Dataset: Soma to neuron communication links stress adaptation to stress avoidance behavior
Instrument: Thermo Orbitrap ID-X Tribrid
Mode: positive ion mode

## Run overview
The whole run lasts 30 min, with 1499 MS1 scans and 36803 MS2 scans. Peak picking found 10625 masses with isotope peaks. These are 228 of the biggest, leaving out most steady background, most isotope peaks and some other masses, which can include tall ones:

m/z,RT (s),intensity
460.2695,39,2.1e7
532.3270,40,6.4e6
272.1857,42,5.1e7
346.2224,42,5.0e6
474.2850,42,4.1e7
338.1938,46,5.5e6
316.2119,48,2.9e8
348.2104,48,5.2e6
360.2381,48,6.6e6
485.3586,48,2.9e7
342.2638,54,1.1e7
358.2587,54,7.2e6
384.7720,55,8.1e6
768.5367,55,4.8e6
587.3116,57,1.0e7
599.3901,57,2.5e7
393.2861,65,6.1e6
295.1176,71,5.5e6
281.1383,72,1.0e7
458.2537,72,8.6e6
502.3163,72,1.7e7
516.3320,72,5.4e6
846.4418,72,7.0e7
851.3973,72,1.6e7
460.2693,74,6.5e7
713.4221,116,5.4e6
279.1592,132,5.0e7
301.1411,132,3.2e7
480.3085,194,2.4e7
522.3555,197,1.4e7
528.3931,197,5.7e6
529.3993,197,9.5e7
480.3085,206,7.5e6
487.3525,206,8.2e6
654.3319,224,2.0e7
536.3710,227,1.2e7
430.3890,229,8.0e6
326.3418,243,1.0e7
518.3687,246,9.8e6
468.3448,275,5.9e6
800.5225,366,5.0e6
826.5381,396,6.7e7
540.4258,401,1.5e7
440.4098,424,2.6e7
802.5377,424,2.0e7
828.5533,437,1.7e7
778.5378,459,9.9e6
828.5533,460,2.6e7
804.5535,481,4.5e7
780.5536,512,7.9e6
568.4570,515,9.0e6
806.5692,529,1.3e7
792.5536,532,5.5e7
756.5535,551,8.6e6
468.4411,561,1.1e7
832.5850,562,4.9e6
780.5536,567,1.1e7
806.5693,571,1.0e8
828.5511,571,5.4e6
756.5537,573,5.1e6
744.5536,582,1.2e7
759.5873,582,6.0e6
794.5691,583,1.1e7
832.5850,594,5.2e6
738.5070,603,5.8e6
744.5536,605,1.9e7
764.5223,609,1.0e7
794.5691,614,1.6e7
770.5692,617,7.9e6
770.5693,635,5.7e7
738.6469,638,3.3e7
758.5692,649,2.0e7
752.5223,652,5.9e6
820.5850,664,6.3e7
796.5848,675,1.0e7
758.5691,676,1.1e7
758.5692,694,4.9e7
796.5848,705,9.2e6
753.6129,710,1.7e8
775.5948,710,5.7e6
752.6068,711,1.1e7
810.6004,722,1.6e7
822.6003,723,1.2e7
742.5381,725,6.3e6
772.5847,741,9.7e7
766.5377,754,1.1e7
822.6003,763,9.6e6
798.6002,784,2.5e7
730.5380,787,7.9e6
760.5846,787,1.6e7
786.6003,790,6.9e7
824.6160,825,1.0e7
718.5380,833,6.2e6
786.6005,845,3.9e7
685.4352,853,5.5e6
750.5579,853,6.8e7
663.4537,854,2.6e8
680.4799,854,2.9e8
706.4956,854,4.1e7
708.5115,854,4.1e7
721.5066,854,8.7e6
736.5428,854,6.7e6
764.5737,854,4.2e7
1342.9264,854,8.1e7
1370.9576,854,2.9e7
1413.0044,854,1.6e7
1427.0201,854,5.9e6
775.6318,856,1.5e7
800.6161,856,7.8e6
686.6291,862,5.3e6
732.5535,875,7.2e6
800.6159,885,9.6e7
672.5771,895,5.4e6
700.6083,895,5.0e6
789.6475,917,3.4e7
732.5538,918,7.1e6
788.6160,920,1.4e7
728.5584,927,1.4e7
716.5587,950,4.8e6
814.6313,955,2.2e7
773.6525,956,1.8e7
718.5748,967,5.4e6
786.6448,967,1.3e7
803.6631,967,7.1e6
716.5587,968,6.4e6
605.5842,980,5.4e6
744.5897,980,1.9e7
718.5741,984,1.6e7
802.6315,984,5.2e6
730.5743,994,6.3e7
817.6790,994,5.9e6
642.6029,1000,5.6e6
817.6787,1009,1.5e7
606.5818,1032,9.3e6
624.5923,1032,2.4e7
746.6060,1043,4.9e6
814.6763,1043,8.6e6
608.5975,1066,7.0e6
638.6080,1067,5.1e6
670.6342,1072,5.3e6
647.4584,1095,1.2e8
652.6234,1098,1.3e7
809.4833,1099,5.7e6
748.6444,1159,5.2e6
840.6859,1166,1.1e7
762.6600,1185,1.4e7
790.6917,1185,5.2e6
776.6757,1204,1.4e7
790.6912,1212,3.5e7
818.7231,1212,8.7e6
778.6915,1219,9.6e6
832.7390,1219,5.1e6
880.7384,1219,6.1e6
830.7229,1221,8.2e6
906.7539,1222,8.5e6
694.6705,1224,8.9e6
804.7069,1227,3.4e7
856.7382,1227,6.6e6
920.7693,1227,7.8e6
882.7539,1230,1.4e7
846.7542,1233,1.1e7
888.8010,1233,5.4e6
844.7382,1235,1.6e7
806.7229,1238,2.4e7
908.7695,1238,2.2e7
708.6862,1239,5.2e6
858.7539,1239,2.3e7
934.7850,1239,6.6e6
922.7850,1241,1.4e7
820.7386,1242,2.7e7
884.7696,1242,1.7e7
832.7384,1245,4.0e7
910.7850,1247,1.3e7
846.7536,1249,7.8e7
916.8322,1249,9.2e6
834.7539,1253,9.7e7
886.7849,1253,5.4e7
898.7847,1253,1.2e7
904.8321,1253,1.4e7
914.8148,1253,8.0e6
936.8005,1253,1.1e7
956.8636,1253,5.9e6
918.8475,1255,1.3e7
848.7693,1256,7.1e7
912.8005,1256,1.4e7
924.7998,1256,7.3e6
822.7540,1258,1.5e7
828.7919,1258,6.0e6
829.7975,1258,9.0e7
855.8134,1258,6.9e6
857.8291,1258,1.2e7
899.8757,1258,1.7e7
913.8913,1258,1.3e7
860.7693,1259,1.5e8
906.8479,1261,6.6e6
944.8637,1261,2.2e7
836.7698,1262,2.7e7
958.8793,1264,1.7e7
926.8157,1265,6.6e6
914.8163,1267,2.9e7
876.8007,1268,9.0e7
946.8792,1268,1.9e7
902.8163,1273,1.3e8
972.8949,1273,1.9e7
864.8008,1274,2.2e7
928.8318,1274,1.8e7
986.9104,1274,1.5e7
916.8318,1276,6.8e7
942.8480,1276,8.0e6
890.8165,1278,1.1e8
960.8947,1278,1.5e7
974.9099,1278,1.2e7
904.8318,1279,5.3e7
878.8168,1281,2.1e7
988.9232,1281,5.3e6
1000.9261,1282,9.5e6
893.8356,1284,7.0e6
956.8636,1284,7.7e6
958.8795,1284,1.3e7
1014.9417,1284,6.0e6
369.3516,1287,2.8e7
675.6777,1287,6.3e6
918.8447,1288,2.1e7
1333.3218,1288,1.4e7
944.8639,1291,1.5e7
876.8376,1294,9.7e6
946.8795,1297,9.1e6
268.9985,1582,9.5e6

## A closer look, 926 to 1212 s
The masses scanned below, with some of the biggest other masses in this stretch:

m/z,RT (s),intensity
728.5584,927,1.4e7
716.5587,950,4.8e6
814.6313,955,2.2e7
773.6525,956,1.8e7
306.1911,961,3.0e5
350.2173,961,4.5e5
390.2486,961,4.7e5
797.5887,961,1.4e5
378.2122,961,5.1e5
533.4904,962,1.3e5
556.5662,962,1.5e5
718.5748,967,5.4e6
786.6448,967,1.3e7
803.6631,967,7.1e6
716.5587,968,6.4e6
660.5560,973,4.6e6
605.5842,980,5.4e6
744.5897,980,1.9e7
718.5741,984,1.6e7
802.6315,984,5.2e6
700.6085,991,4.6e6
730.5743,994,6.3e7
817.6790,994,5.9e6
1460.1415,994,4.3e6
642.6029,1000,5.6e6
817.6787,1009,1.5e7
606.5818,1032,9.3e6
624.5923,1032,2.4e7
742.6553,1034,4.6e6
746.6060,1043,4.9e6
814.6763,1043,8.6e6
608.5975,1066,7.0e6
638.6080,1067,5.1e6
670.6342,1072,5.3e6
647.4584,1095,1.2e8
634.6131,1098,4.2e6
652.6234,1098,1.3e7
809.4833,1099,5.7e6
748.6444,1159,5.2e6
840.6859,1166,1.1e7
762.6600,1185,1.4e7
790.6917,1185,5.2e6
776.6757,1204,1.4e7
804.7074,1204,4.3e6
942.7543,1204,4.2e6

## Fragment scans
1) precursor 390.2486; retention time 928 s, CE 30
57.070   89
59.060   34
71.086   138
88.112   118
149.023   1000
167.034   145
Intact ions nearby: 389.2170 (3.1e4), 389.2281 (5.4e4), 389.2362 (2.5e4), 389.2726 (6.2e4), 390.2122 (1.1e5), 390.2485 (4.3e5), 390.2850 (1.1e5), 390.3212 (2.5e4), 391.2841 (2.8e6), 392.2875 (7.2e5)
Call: Tentative composition C19H36NO7+. This ion alone may not settle the call. Estimated probability 0.71.
Peaks:
  167.034 = C8H7O4+
  149.023 = C8H5O3+
  88.112 = C5H14N+
  71.086 = C5H11+
  57.070 = C4H9+

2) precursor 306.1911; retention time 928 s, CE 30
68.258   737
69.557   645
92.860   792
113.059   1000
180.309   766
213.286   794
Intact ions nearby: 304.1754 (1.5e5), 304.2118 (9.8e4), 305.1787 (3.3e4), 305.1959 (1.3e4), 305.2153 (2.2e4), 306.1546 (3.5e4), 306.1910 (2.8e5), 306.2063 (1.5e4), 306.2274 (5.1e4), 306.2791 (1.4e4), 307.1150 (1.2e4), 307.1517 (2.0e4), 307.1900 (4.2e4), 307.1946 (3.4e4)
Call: The ion is C14H28NO6+. This ion alone may not settle the call. Some main peaks are unassigned, so the spectrum may be mixed.

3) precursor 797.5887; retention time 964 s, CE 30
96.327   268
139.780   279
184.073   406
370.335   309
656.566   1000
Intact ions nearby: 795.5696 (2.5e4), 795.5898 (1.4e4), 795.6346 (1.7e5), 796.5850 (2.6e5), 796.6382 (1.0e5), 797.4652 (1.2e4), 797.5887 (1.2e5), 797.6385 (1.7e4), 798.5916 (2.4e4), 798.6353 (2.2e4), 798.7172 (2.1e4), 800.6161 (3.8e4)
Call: The ion is C45H83NO8P+. The selected precursor is its M+1 isotope peak. Estimated probability 0.97.

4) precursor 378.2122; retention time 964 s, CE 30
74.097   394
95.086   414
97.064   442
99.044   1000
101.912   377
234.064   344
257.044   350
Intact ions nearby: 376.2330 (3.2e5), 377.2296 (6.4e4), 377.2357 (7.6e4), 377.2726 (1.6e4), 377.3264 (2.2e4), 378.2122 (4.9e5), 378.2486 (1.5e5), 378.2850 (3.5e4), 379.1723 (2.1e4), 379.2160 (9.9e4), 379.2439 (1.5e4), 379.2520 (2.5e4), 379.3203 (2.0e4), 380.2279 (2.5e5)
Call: The ion is C17H32NO8+. This scan alone may not settle the call. Estimated probability 0.96.
Peaks:
  99.044 = C5H7O2+
  97.064 = C6H9O+
  95.086 = C7H11+

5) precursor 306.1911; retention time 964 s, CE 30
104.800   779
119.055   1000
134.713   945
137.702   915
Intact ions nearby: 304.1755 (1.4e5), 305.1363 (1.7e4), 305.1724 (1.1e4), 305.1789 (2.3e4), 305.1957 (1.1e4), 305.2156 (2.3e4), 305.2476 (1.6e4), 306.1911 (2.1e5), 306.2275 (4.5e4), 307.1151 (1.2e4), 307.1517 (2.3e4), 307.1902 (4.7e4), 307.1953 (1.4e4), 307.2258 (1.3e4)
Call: Tentative composition C14H28NO6+. This ion alone may not settle the call. Some main peaks are unassigned, so the spectrum may be mixed.

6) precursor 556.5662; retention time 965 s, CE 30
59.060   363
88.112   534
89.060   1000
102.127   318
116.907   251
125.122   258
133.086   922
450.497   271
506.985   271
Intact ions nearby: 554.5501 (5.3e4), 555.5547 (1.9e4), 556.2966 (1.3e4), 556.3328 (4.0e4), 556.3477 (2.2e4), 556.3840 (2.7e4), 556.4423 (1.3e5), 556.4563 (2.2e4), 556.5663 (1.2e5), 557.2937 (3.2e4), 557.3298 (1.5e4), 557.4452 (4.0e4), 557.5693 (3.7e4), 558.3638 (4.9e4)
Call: Tentative composition C35H74NO3+. This scan alone may not settle the call. Estimated probability 0.81. The spectrum may be mixed.
Chance of each structure for C35H70O3 [M+NH4]+:
  35-hydroxypentatriacontanoic acid, O=C(O)CCCCCCCCCCCCCCCCCCCCCCCCCCCCCCCCCCO, p=0.07
  CCCCCCCCCCCCCCCCC(O)C(C)CC(C)CC(C)CC(C)CC(C)CC(C)C(=O)O (in silico), p=0.03
  other, p=0.90
Peaks:
  102.127 = C6H16N+
  88.112 = C5H14N+

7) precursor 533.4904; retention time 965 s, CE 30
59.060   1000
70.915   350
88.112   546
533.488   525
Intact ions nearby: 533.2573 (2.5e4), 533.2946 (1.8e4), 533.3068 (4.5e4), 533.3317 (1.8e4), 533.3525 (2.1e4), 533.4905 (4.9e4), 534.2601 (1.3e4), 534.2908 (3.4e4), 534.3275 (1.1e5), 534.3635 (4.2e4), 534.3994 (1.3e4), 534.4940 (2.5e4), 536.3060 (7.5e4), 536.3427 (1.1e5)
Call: Tentative composition C33H66NaO3+. This ion alone may not settle the call. Some main peaks are unassigned, so the spectrum may be mixed. The spectrum may be mixed.

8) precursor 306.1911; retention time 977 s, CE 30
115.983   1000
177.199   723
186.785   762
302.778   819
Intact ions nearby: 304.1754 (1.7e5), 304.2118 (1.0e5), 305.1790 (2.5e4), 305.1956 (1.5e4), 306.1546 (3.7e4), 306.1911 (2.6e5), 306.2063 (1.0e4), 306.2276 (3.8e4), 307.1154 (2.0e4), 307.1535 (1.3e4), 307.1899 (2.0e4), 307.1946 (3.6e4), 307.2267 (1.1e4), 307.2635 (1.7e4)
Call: Tentative composition C14H28NO6+. This ion alone may not settle the call. Some main peaks are unassigned, so the spectrum may be mixed.

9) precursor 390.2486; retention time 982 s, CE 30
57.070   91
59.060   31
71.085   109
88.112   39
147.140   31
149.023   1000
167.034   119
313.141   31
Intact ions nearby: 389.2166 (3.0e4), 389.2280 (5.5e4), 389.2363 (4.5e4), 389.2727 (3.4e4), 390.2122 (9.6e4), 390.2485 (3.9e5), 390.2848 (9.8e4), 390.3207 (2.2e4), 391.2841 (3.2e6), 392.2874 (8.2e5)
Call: Low-mass fragments fit 71.085 C5H11+, 57.070 C4H9+.

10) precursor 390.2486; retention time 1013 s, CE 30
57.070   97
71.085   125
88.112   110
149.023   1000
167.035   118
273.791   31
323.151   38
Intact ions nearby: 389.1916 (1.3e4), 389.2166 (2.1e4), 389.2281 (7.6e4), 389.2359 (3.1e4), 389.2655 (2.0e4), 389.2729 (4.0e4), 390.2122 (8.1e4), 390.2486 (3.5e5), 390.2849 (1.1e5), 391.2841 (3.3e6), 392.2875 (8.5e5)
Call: Low-mass fragments fit 88.112 C5H14N+, 71.085 C5H11+, 57.070 C4H9+.

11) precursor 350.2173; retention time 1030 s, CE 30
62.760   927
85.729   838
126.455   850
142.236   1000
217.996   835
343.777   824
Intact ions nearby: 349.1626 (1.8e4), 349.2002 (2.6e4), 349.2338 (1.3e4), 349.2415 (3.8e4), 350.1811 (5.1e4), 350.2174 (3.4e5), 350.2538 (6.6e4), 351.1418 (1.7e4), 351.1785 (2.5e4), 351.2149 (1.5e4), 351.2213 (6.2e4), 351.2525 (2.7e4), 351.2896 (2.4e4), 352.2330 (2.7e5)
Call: Tentative composition C16H32NO7+. This ion alone may not settle the call. Some main peaks are unassigned, so the spectrum may be mixed.

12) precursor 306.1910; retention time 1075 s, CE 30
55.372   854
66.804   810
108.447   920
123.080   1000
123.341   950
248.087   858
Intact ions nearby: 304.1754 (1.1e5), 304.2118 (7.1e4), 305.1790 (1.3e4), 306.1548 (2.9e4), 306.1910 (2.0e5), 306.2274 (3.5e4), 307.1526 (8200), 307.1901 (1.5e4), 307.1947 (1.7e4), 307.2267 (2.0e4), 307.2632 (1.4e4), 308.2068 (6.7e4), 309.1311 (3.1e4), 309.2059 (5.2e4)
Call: Tentative composition C14H28NO6+. This ion alone may not settle the call. Some main peaks are unassigned, so the spectrum may be mixed.

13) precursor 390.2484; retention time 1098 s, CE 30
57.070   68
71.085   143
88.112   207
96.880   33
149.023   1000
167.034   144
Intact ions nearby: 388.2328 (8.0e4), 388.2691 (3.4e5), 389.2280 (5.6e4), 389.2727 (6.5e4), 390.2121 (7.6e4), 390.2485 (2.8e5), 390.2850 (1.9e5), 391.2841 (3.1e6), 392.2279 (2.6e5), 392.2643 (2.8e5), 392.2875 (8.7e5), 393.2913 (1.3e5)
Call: Low-mass fragments fit 88.112 C5H14N+, 71.085 C5H11+, 57.070 C4H9+.

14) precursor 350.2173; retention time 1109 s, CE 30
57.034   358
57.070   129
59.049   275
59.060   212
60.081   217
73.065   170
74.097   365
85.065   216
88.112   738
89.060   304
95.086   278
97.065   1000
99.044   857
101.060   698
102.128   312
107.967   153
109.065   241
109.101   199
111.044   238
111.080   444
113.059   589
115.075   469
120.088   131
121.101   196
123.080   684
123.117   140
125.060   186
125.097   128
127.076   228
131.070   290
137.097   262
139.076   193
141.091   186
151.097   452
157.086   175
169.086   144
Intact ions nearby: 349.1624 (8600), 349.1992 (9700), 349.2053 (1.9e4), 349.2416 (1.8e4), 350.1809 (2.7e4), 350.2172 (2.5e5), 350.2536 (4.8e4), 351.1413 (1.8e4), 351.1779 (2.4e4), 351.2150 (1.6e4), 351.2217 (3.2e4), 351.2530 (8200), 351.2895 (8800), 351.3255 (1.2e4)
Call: The ion is C16H32NO7+. Estimated probability 1.00.
Peaks:
  169.086 = C9H13O3+
  157.086 = C8H13O3+
  151.097 = C6H15O4+
  141.091 = C8H13O2+
  139.076 = C8H11O2+
  137.097 = C9H13O+
  131.070 = C6H11O3+
  127.076 = C7H11O2+
  125.097 = C8H13O+
  125.060 = C7H9O2+
  123.117 = C9H15+
  123.080 = C8H11O+
  121.101 = C9H13+
  115.075 = C6H11O2+
  113.059 = C6H9O2+
  111.080 = C7H11O+
  111.044 = C6H7O2+
  109.101 = C8H13+
  109.065 = C7H9O+
  101.060 = C5H9O2+
  99.044 = C5H7O2+
  97.065 = C6H9O+
  95.086 = C7H11+
  89.060 = C4H9O2+
  85.065 = C5H9O+
  73.065 = C4H9O+
  59.049 = C3H7O+
  57.070 = C4H9+
  57.034 = C3H5O+

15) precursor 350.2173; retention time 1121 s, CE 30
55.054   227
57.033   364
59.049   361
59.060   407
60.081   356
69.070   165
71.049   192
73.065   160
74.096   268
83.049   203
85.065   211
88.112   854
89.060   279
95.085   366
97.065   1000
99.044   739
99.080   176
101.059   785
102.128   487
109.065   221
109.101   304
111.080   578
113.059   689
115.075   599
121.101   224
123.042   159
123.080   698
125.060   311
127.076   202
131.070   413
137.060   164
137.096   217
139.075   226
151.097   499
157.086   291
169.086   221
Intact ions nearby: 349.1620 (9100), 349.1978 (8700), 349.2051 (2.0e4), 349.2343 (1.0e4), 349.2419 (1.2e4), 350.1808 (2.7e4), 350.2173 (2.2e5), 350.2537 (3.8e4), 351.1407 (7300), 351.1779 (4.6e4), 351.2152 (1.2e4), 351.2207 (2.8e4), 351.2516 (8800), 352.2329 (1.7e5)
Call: The ion is C16H32NO7+. Estimated probability 1.00.
Peaks:
  169.086 = C9H13O3+
  157.086 = C8H13O3+
  151.097 = C6H15O4+
  139.075 = C8H11O2+
  137.096 = C9H13O+
  137.060 = C8H9O2+
  131.070 = C6H11O3+
  125.060 = C7H9O2+
  123.080 = C8H11O+
  121.101 = C9H13+
  115.075 = C6H11O2+
  113.059 = C6H9O2+
  111.080 = C7H11O+
  109.101 = C8H13+
  109.065 = C7H9O+
  101.059 = C5H9O2+
  99.080 = C6H11O+
  99.044 = C5H7O2+
  97.065 = C6H9O+
  95.085 = C7H11+
  89.060 = C4H9O2+
  85.065 = C5H9O+
  83.049 = C5H7O+
  73.065 = C4H9O+
  71.049 = C4H7O+
  69.070 = C5H9+
  59.049 = C3H7O+
  57.033 = C3H5O+
  55.054 = C4H7+

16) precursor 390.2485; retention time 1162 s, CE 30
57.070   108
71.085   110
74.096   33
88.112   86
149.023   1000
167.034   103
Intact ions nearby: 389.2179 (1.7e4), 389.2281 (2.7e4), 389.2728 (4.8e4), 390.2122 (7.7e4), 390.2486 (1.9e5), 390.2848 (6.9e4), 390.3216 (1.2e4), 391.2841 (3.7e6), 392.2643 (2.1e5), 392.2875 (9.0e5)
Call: Low-mass fragments fit 88.112 C5H14N+, 71.085 C5H11+, 57.070 C4H9+.

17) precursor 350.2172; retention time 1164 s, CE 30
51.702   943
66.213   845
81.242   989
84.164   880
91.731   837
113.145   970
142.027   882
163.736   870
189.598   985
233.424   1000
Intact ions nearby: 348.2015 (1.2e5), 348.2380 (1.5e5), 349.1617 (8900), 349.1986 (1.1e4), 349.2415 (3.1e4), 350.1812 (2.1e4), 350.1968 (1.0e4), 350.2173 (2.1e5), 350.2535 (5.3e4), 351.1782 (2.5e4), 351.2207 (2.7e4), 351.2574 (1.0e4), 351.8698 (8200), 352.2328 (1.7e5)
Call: Tentative composition C16H32NO7+. This ion alone may not settle the call. Some main peaks are unassigned, so the spectrum may be mixed.

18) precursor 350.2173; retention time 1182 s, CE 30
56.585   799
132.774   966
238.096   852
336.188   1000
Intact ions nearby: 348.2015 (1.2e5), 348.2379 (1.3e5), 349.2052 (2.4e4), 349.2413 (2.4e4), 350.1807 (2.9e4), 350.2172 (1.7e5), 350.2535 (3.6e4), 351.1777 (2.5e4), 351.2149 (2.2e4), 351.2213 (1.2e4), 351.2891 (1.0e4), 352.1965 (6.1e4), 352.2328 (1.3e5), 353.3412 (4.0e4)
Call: Tentative composition C16H32NO7+. This ion alone may not settle the call. Some main peaks are unassigned, so the spectrum may be mixed.

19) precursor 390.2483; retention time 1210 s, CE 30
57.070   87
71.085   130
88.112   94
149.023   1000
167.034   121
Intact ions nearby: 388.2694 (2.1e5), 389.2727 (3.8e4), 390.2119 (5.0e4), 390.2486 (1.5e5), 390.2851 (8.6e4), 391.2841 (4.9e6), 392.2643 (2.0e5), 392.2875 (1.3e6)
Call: Low-mass fragments fit 88.112 C5H14N+, 71.085 C5H11+, 57.070 C4H9+.

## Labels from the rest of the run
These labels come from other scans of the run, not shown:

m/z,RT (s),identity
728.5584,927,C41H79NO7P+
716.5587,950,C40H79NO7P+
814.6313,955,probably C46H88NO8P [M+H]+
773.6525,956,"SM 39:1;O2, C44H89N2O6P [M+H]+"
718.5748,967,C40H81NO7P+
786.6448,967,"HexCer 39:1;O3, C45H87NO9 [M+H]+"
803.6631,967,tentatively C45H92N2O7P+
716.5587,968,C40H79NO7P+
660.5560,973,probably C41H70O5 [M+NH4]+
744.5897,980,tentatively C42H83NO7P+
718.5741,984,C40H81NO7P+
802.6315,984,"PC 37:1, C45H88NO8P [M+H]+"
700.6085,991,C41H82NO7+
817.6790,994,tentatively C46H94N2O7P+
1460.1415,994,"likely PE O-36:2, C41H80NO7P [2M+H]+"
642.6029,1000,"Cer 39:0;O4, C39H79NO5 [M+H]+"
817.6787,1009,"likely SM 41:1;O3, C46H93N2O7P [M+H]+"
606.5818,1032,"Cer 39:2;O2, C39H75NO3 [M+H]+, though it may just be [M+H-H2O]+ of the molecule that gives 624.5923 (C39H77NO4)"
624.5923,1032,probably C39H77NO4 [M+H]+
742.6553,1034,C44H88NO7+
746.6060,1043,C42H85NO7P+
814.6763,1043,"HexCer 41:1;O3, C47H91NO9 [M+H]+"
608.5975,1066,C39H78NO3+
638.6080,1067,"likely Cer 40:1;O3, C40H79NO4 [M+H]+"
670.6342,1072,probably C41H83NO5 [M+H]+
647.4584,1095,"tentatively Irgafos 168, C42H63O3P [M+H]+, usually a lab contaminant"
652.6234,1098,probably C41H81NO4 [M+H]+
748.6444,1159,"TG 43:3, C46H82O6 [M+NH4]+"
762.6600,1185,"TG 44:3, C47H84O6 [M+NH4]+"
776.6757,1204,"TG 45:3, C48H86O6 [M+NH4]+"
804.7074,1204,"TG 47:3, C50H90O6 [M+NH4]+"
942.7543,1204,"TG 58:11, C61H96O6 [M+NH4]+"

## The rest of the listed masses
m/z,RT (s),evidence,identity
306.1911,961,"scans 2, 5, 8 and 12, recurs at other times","probably C14H28NO6+ (the spectrum may be mixed) (perhaps background, or a peak's tail)"
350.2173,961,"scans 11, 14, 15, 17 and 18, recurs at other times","tentatively C16H32NO7+ (the spectrum may be mixed) (perhaps background, or a peak's tail)"
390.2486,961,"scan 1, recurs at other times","tentatively C19H36NO7+ (perhaps background, or a peak's tail)"
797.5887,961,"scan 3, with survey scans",probably an isotope peak of 796.5851
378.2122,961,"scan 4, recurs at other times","probably C17H32NO8+ (perhaps background, or a peak's tail)"
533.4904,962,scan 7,tentatively C33H66NaO3+ (the spectrum may be mixed)
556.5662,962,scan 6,tentatively C35H74NO3+ (the spectrum may be mixed)
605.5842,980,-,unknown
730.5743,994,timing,probably [M+H]+ of the molecule that gives 1460.1415 (likely PE O-36:2)
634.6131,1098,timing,probably [M+H-H2O]+ of the molecule that gives 652.6234 (C41H81NO4)
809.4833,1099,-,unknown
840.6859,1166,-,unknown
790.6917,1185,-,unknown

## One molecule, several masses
- At 994 s, 2 masses probably come from one molecule, likely PE O-36:2 (C41H80NO7P): 1460.1415 [2M+H]+ and 730.5743 [M+H]+.
- At 1098 s, 2 masses probably come from one molecule, C41H81NO4: 652.6234 [M+H]+ and 634.6131 [M+H-H2O]+.